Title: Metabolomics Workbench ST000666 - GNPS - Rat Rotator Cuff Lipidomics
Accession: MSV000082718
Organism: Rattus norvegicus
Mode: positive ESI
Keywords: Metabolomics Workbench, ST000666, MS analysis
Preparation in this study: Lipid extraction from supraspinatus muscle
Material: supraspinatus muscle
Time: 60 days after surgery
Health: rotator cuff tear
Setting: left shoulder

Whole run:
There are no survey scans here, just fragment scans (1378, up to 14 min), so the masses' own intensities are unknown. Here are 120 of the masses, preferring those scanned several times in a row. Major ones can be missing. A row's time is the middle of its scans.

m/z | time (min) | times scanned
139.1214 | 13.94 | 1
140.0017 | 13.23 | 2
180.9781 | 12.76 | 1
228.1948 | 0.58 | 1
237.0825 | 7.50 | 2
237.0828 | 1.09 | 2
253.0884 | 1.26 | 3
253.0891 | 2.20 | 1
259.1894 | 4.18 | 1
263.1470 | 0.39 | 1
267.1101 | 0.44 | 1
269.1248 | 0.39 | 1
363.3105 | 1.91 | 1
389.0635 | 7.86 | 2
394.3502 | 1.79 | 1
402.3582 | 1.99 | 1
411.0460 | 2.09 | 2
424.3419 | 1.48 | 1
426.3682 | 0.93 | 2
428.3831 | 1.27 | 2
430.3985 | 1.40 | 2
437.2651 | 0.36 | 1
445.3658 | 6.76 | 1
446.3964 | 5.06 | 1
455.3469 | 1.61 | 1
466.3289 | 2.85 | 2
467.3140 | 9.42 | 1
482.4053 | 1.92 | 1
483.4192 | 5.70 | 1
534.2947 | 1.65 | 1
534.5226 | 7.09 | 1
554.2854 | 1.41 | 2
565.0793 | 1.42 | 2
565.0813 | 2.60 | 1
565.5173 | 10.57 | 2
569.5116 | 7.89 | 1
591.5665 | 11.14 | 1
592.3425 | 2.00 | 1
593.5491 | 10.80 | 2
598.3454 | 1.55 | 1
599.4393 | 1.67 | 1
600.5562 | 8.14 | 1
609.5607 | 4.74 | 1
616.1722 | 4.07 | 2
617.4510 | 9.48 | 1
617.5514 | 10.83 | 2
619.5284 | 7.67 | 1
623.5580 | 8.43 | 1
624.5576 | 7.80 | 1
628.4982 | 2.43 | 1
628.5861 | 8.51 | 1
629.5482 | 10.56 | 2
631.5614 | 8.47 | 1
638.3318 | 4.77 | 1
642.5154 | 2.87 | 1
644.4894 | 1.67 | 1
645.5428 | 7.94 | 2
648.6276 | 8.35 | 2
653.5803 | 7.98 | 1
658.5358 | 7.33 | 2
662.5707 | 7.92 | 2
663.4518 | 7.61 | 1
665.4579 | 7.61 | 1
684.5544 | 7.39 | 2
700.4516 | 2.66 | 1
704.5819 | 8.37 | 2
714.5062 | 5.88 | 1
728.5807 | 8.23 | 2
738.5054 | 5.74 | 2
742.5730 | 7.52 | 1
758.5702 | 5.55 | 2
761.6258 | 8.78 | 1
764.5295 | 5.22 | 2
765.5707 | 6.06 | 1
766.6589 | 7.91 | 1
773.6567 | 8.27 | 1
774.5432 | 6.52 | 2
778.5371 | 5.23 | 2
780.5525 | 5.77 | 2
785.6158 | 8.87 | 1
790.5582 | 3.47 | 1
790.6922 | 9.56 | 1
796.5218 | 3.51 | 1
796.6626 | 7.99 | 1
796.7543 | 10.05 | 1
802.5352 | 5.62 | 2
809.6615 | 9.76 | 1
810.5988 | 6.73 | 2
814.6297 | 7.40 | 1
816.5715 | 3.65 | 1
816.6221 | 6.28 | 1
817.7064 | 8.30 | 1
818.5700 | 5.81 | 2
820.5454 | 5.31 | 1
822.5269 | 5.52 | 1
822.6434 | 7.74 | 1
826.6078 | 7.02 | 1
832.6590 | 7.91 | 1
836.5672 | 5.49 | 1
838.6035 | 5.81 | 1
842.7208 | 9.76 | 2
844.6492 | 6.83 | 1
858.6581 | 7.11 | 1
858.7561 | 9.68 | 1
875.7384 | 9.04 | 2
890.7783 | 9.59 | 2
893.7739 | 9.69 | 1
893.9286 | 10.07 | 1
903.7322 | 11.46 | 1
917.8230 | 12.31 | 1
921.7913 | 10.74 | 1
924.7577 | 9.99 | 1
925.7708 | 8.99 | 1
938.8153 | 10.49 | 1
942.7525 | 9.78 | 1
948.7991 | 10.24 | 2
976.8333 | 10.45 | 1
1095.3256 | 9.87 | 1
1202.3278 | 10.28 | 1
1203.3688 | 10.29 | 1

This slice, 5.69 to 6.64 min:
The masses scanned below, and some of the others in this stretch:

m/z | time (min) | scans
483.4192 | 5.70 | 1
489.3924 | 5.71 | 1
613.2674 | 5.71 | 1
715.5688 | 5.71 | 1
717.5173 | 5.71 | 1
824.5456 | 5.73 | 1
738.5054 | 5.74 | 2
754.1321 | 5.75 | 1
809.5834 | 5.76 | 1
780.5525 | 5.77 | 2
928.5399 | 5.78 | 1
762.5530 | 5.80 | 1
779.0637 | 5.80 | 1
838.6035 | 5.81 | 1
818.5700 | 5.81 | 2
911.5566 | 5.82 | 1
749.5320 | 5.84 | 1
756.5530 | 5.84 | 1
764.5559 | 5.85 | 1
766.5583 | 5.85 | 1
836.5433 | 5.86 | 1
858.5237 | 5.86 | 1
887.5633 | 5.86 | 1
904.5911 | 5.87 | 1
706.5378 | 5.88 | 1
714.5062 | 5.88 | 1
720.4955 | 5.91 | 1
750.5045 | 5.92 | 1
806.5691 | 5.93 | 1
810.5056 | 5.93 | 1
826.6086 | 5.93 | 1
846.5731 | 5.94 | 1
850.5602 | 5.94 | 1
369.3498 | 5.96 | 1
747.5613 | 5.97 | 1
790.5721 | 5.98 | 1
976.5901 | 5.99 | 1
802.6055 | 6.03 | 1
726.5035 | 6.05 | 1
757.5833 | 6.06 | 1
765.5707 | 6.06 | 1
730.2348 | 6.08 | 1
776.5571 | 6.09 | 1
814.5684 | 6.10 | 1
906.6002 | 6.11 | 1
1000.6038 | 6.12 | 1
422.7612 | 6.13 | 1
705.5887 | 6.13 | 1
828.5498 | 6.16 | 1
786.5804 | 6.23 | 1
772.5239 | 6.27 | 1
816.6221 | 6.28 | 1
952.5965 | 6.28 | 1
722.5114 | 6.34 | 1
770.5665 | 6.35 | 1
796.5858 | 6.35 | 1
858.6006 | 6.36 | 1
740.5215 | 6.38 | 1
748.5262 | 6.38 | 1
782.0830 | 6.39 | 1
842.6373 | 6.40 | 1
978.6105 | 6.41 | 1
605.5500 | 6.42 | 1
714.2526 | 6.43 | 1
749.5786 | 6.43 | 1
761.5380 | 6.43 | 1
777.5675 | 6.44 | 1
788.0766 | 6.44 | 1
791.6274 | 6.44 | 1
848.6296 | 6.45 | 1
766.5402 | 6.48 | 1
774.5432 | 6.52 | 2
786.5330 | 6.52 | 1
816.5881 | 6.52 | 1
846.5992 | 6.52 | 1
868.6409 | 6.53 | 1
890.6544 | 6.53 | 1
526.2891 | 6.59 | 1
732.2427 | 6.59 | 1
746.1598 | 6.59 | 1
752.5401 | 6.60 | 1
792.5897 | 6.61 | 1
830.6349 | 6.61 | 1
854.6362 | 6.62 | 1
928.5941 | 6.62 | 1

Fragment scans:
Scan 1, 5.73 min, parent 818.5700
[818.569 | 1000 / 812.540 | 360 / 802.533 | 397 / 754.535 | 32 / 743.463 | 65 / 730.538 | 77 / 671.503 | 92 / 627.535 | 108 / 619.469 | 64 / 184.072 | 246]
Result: Ion formula probably C47H81NO8P+.

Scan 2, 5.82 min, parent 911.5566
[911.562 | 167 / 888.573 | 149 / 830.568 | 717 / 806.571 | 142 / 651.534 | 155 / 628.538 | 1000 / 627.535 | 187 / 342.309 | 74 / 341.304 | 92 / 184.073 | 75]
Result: A weak lead: PI 40:6, C49H83O13P, [M+H]+. A better scan would help confirm this.
Assigned peaks: m/z 341.304 C21H41O3+ | m/z 627.535 C41H71O4+ | m/z 911.562 precursor

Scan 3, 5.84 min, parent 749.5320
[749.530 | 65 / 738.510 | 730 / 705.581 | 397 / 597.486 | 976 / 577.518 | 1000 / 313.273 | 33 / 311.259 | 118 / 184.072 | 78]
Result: Ion formula probably C40H78O10P+.
Assigned peaks: m/z 311.259 C19H35O3+ | m/z 577.518 C37H69O4+ | m/z 749.530 precursor

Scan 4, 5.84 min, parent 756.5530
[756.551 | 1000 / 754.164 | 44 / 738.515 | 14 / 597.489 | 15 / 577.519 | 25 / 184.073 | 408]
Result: PC 34:3, C42H78NO8P, [M+H]+; phosphatidylcholine by its class-specific fragments.
Assigned peaks: m/z 184.073 C5H15NO4P+ | m/z 577.519 C37H69O4+ | m/z 756.551 precursor

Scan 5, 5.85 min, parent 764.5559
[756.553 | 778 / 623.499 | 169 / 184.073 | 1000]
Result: Lipid: PC O-36:6 (C44H78NO7P, [M+H]+). Only the total of carbons and double bonds is known.
Assigned peaks: m/z 184.073 C5H15NO4P+

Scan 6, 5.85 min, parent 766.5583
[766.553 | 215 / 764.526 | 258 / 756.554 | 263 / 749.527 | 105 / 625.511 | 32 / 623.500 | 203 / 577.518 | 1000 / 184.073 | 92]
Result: [M+NH4]+ of PG 34:1, C40H77O10P (rule-based lipid annotation). Only the total of carbons and double bonds is known.
Assigned peaks: m/z 577.518 C37H69O4+ | m/z 623.500 C34H72O7P+ | m/z 766.553 precursor

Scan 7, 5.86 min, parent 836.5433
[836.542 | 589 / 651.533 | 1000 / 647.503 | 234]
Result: Level 3: PS 40:6 | C46H78NO10P | [M+H]+.

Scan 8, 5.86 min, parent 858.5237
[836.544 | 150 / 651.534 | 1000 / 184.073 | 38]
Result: Appears at about the same time as scan 7, and the two masses fit one molecule, C46H78NO10P, as [M+H]+ there and [M+Na]+ here. That would make the ion C46H78NNaO10P+.

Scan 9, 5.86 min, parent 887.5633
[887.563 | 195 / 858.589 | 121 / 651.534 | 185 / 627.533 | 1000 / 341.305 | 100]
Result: C47H84O13P+; most likely C47H83O13P as [M+H]+. No structure assigned. Likely class: Glycerophospholipids.
Assigned peaks: m/z 341.305 C21H41O3+ | m/z 627.533 C41H71O4+ | m/z 887.563 precursor

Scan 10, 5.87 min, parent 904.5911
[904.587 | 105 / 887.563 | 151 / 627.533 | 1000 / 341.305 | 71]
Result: Appears at about the same time as scan 9, and the two masses fit one molecule, C47H83O13P, as [M+H]+ there and [M+NH4]+ here. So this ion is probably C47H87NO13P+.
Assigned peaks: m/z 341.305 C21H41O3+ | m/z 627.533 C41H71O4+ | m/z 887.563 C47H84O13P+ (loss of NH3) | m/z 904.587 precursor

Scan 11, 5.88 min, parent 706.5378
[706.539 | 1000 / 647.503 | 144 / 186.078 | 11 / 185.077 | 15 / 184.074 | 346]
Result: Level 3: PC 30:0 | C38H76NO8P | [M+H]+. Only the total of carbons and double bonds is known.
Assigned peaks: m/z 184.074 C5H15NO4P+ | m/z 647.503 C36H72O7P+ (loss of C2H5NO) | m/z 706.539 precursor

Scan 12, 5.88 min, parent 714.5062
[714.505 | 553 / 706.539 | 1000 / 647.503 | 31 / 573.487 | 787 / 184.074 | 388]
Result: Ion formula probably C39H73NO8P+. Likely class: Glycerophospholipids. A better scan would help confirm this.
Assigned peaks: m/z 184.074 C5H15NO4P+ | m/z 573.487 C37H65O4+ | m/z 714.505 precursor

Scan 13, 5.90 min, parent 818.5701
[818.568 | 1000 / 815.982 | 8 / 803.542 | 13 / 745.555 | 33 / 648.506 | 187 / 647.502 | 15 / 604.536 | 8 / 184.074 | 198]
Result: Ion formula probably C47H81NO8P+.
Assigned peaks: m/z 184.074 C5H15NO4P+ | m/z 745.555 C45H78O6P+ (loss of C2H3NO2) | m/z 818.568 precursor

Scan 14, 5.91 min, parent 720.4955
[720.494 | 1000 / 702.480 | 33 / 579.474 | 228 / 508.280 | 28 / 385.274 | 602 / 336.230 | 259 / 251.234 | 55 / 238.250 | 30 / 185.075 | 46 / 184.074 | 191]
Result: Ion formula C41H71NO7P+; adduct and structure open. Likely class: Glycerophospholipids.
Assigned peaks: m/z 184.074 C5H15NO4P+ | m/z 508.280 C27H43NO6P+ | m/z 720.494 precursor

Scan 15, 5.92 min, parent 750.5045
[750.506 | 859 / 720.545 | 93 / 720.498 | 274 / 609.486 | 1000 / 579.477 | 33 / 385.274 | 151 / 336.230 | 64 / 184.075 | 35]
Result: Elutes with scan 11, and together they fit one molecule, C38H76NO8P, as [M+H]+ there and [M+2Na-H]+ here. Going by this scan only: Lipid: PE 37:6 (C42H72NO8P, [M+H]+). Sum composition; the individual chains are not resolved.
Assigned peaks: m/z 385.274 C25H37O3+ | m/z 720.498 C41H71NO7P+ (loss of CH2O) | m/z 750.506 precursor

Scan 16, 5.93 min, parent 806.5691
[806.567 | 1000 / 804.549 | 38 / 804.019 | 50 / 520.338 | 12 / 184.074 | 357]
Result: Fragments are those of a phosphatidylcholine. Mass fits PC 38:6, C46H80NO8P, as [M+H]+. Only the total of carbons and double bonds is known.
Assigned peaks: m/z 184.074 C5H15NO4P+ | m/z 806.567 precursor

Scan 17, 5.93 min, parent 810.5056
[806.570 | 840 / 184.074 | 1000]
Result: Ion formula probably C45H74NNaO8P+. Likely class: Glycerophospholipids. This ion alone may not settle the call.

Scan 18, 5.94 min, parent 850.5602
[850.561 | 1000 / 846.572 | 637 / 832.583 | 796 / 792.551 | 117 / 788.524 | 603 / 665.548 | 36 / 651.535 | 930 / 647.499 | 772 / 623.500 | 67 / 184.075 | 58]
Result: C47H81NO10P+; most likely C47H80NO10P as [M+H]+. No structure assigned. A better scan would help confirm this.
Chance of each structure for C47H80NO10P [M+H]+: CCC=CCC=CCC=CCC=CCC=CCC=CCCC(=O)OC(COC(=O)CCCCCCCCCCCCCCCCC)COP(=O)(O)OCCNCC(=O)O: 0.44 | other: 0.56
Assigned peaks: m/z 184.075 C12H10NO+ | m/z 647.499 C36H72O7P+ | m/z 788.524 C45H75NO8P+ (loss of C2H6O2) | m/z 792.551 C45H79NO8P+ (loss of C2H2O2) | m/z 850.561 precursor

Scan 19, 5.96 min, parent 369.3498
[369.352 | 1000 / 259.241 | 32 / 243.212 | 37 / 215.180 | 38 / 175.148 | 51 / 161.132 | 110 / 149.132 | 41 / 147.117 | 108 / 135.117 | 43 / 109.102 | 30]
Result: Ion formula C27H45+; adduct and structure open. Likely class: Steroids and steroid derivatives.
Assigned peaks: m/z 109.102 C8H13+ | m/z 135.117 C10H15+ | m/z 147.117 C11H15+ | m/z 149.132 C11H17+ | m/z 161.132 C12H17+ | m/z 175.148 C13H19+ | m/z 215.180 C16H23+ | m/z 243.212 C18H27+ | m/z 259.241 C19H31+ | m/z 369.352 precursor

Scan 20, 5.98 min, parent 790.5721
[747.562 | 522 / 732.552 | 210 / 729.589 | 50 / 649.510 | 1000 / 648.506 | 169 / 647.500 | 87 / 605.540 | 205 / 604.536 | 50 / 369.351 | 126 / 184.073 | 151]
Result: A weak lead: PC O-36:4, C44H82NO7P, [M+Na]+. This ion alone may not settle the call.
Assigned peaks: m/z 648.506 C37H72NNaO4P+ | m/z 747.562 C43H81NaO6P+ (loss of HNCO)

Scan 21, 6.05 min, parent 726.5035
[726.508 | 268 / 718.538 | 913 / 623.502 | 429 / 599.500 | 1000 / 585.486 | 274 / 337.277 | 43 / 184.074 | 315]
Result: Ion formula C40H73NO8P+; adduct and structure open. Likely class: Glycerophospholipids.
Assigned peaks: m/z 184.074 C5H15NO4P+ | m/z 585.486 C38H65O4+ | m/z 599.500 C39H67O4+ | m/z 726.508 precursor

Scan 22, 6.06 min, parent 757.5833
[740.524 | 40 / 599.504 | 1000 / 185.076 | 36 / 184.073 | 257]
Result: Ion formula probably C42H82N2O7P+.
Assigned peaks: m/z 184.073 C5H15NO4P+

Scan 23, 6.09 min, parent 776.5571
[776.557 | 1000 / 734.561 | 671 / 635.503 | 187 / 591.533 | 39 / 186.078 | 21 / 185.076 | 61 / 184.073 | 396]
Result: Ion formula probably C45H79NO7P+.
Assigned peaks: m/z 184.073 C5H15NO4P+ | m/z 591.533 C38H71O4+ | m/z 734.561 C44H79O6P+• | m/z 776.557 precursor

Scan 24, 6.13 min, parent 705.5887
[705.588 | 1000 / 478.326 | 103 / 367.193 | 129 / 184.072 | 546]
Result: Lipid: SM 34:0;O2 (C39H81N2O6P, [M+H]+).
Assigned peaks: m/z 184.072 C5H15NO4P+ | m/z 705.588 precursor

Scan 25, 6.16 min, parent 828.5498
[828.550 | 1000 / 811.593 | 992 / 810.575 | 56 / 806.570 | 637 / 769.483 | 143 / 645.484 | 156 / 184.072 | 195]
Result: Ion formula probably C46H80NNaO8P+. A better scan would help confirm this. Some main peaks are unassigned, so the spectrum may be mixed.

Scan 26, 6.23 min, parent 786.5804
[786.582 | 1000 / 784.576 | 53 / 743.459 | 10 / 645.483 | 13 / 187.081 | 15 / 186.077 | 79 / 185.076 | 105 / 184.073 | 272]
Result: Ion formula probably C45H82NNaO6P+. This ion alone may not settle the call.

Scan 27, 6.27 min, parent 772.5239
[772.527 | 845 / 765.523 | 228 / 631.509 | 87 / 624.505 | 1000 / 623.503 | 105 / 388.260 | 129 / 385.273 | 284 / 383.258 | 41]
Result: A weak lead: PE O-40:9, C45H74NO7P, [M+H]+.
Assigned peaks: m/z 388.260 C20H39NO4P+ | m/z 631.509 C43H67O3+ | m/z 772.527 precursor

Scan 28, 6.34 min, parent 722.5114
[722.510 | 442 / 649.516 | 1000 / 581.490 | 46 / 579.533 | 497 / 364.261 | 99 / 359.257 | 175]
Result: Ion formula C41H73NO7P+; adduct and structure open. Likely class: Glycerophospholipids. A better scan would help confirm this.
Assigned peaks: m/z 359.257 C23H35O3+ | m/z 364.261 C18H39NO4P+ | m/z 579.533 C37H71O4+ | m/z 649.516 C39H72NO4P+• | m/z 722.510 precursor

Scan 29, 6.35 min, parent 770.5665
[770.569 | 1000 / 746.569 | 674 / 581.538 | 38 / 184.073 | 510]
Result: Ion formula probably C43H81NO8P+.

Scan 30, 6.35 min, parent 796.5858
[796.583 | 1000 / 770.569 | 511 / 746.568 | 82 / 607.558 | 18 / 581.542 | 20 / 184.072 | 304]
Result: Ion formula probably C45H83NO8P+.
Assigned peaks: m/z 184.072 C5H15NO4P+ | m/z 746.568 C41H81NO8P+ (loss of C4H2) | m/z 770.569 C43H81NO8P+ (loss of C2H2) | m/z 796.583 precursor

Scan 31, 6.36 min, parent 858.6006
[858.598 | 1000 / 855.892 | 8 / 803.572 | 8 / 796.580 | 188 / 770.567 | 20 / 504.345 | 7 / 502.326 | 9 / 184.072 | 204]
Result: phosphatidylcholine; PC 42:8; C50H84NO8P; [M+H]+. Only the total of carbons and double bonds is known.
Assigned peaks: m/z 184.072 C5H15NO4P+ | m/z 796.580 C49H81O6P+• | m/z 858.598 precursor

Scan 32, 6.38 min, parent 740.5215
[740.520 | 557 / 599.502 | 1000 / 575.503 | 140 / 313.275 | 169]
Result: phosphatidylethanolamine; PE 36:4; C41H74NO8P; [M+H]+.
Assigned peaks: m/z 313.275 C19H37O3+ | m/z 575.503 C37H67O4+ | m/z 599.502 C39H67O4+ | m/z 740.520 precursor

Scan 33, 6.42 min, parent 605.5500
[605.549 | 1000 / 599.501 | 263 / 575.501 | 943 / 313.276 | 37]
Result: Formula candidates: C39H73O4+, score 0.56. The first would be C39H72O4 as [M+H]+.

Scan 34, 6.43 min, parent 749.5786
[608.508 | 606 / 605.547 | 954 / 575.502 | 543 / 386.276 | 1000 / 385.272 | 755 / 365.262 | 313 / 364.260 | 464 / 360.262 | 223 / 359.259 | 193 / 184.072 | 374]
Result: Formula candidates: C40H82N2O8P+, score 0.21.

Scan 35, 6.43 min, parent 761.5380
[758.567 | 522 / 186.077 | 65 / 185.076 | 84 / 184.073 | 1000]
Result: Ion formula probably C40H78N2O9P+.
Assigned peaks: m/z 184.073 C5H15NO4P+

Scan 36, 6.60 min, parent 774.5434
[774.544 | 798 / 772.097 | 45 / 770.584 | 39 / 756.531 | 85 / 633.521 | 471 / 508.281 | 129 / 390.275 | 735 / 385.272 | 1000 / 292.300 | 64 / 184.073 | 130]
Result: Ion formula C45H77NO7P+; adduct and structure open. Likely class: Glycerophospholipids.
Assigned peaks: m/z 184.073 C5H15NO4P+ | m/z 292.300 C20H38N+ | m/z 390.275 C20H41NO4P+ | m/z 508.281 C27H43NO6P+ | m/z 756.531 C45H75NO6P+ (loss of H2O) | m/z 774.544 precursor

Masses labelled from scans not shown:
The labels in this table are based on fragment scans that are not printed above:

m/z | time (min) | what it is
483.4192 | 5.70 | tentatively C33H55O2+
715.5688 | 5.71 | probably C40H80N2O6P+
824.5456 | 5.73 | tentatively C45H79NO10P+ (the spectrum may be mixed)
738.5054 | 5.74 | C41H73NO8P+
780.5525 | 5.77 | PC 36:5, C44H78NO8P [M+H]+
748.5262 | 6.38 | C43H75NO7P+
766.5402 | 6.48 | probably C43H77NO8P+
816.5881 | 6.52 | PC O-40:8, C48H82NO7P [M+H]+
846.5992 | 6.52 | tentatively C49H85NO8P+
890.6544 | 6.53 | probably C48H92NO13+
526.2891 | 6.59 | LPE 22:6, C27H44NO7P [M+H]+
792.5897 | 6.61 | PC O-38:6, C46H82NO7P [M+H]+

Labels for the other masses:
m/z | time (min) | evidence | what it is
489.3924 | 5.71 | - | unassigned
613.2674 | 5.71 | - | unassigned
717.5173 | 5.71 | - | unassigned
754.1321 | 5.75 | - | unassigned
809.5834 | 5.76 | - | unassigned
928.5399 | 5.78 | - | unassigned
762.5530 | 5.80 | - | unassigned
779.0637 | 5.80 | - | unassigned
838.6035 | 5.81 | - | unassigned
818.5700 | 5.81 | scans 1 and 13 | tentatively C47H81NO8P+
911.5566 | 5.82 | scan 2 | tentatively PI 40:6, C49H83O13P [M+H]+
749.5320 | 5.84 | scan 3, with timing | probably [M+H]+ of the molecule that gives 766.5583 (PG 34:1 or its isomer BMP)
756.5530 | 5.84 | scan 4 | PC 34:3, C42H78NO8P [M+H]+
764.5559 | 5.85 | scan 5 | PC O-36:6, C44H78NO7P [M+H]+
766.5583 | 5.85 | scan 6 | PG 34:1 or its isomer BMP, C40H77O10P [M+NH4]+
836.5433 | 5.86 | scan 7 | PS 40:6, C46H78NO10P [M+H]+
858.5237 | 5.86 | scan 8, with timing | probably [M+Na]+ of the molecule that gives 836.5433 (PS 40:6)
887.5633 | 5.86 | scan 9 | probably C47H83O13P [M+H]+
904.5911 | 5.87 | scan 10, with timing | probably [M+NH4]+ of the molecule that gives 887.5633 (C47H83O13P)
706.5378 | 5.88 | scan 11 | PC 30:0, C38H76NO8P [M+H]+
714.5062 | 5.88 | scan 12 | tentatively C39H73NO8P+
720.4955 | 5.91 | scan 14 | C41H71NO7P+
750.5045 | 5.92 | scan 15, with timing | PE 37:6, C42H72NO8P [M+H]+, though it may just be [M+2Na-H]+ of the molecule that gives 706.5378 (PC 30:0)
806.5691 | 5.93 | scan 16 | PC 38:6, C46H80NO8P [M+H]+
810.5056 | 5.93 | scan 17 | tentatively C45H74NNaO8P+
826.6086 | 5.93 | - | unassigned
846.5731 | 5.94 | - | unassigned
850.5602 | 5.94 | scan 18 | probably C47H80NO10P [M+H]+
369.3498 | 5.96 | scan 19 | C27H45+
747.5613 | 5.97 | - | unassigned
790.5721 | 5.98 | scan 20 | tentatively PC O-36:4, C44H82NO7P [M+Na]+
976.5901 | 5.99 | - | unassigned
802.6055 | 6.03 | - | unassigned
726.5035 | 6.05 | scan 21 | C40H73NO8P+
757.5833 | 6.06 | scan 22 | tentatively C42H82N2O7P+
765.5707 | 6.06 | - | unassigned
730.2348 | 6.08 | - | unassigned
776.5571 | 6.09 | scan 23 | tentatively C45H79NO7P+
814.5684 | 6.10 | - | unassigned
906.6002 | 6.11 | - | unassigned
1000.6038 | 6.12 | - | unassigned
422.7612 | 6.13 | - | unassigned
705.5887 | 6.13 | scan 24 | SM 34:0;O2, C39H81N2O6P [M+H]+
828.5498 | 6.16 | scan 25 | tentatively C46H80NNaO8P+ (the spectrum may be mixed)
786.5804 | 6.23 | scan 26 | tentatively C45H82NNaO6P+
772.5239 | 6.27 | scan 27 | tentatively PE O-40:9, C45H74NO7P [M+H]+
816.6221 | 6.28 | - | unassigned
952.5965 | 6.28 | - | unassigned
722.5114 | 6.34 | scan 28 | probably C41H73NO7P+
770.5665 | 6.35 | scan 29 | tentatively C43H81NO8P+
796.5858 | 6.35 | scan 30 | tentatively C45H83NO8P+
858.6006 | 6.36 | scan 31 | PC 42:8, C50H84NO8P [M+H]+
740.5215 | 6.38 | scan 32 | PE 36:4, C41H74NO8P [M+H]+
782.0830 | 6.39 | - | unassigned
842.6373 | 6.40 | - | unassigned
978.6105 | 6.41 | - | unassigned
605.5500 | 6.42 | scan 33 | unassigned
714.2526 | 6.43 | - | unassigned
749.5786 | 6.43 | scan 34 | unassigned
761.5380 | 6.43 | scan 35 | tentatively C40H78N2O9P+
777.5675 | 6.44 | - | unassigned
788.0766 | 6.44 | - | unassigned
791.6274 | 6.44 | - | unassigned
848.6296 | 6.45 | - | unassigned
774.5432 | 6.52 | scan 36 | C45H77NO7P+
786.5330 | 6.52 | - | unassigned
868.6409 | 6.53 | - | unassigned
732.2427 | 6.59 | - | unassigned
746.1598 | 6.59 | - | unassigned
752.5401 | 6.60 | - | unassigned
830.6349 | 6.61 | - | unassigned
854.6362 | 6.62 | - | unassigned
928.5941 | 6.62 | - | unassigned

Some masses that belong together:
- At 5.85 min, 2 masses probably come from one molecule, PG 34:1 or its isomer BMP (C40H77O10P): 766.5583 [M+NH4]+ and 749.5320 [M+H]+.
- At 5.86 min, 2 masses probably come from one molecule, PS 40:6 (C46H78NO10P): 836.5433 [M+H]+ and 858.5237 [M+Na]+.
- At 5.86 min, 2 masses probably come from one molecule, C47H83O13P: 887.5633 [M+H]+ and 904.5911 [M+NH4]+.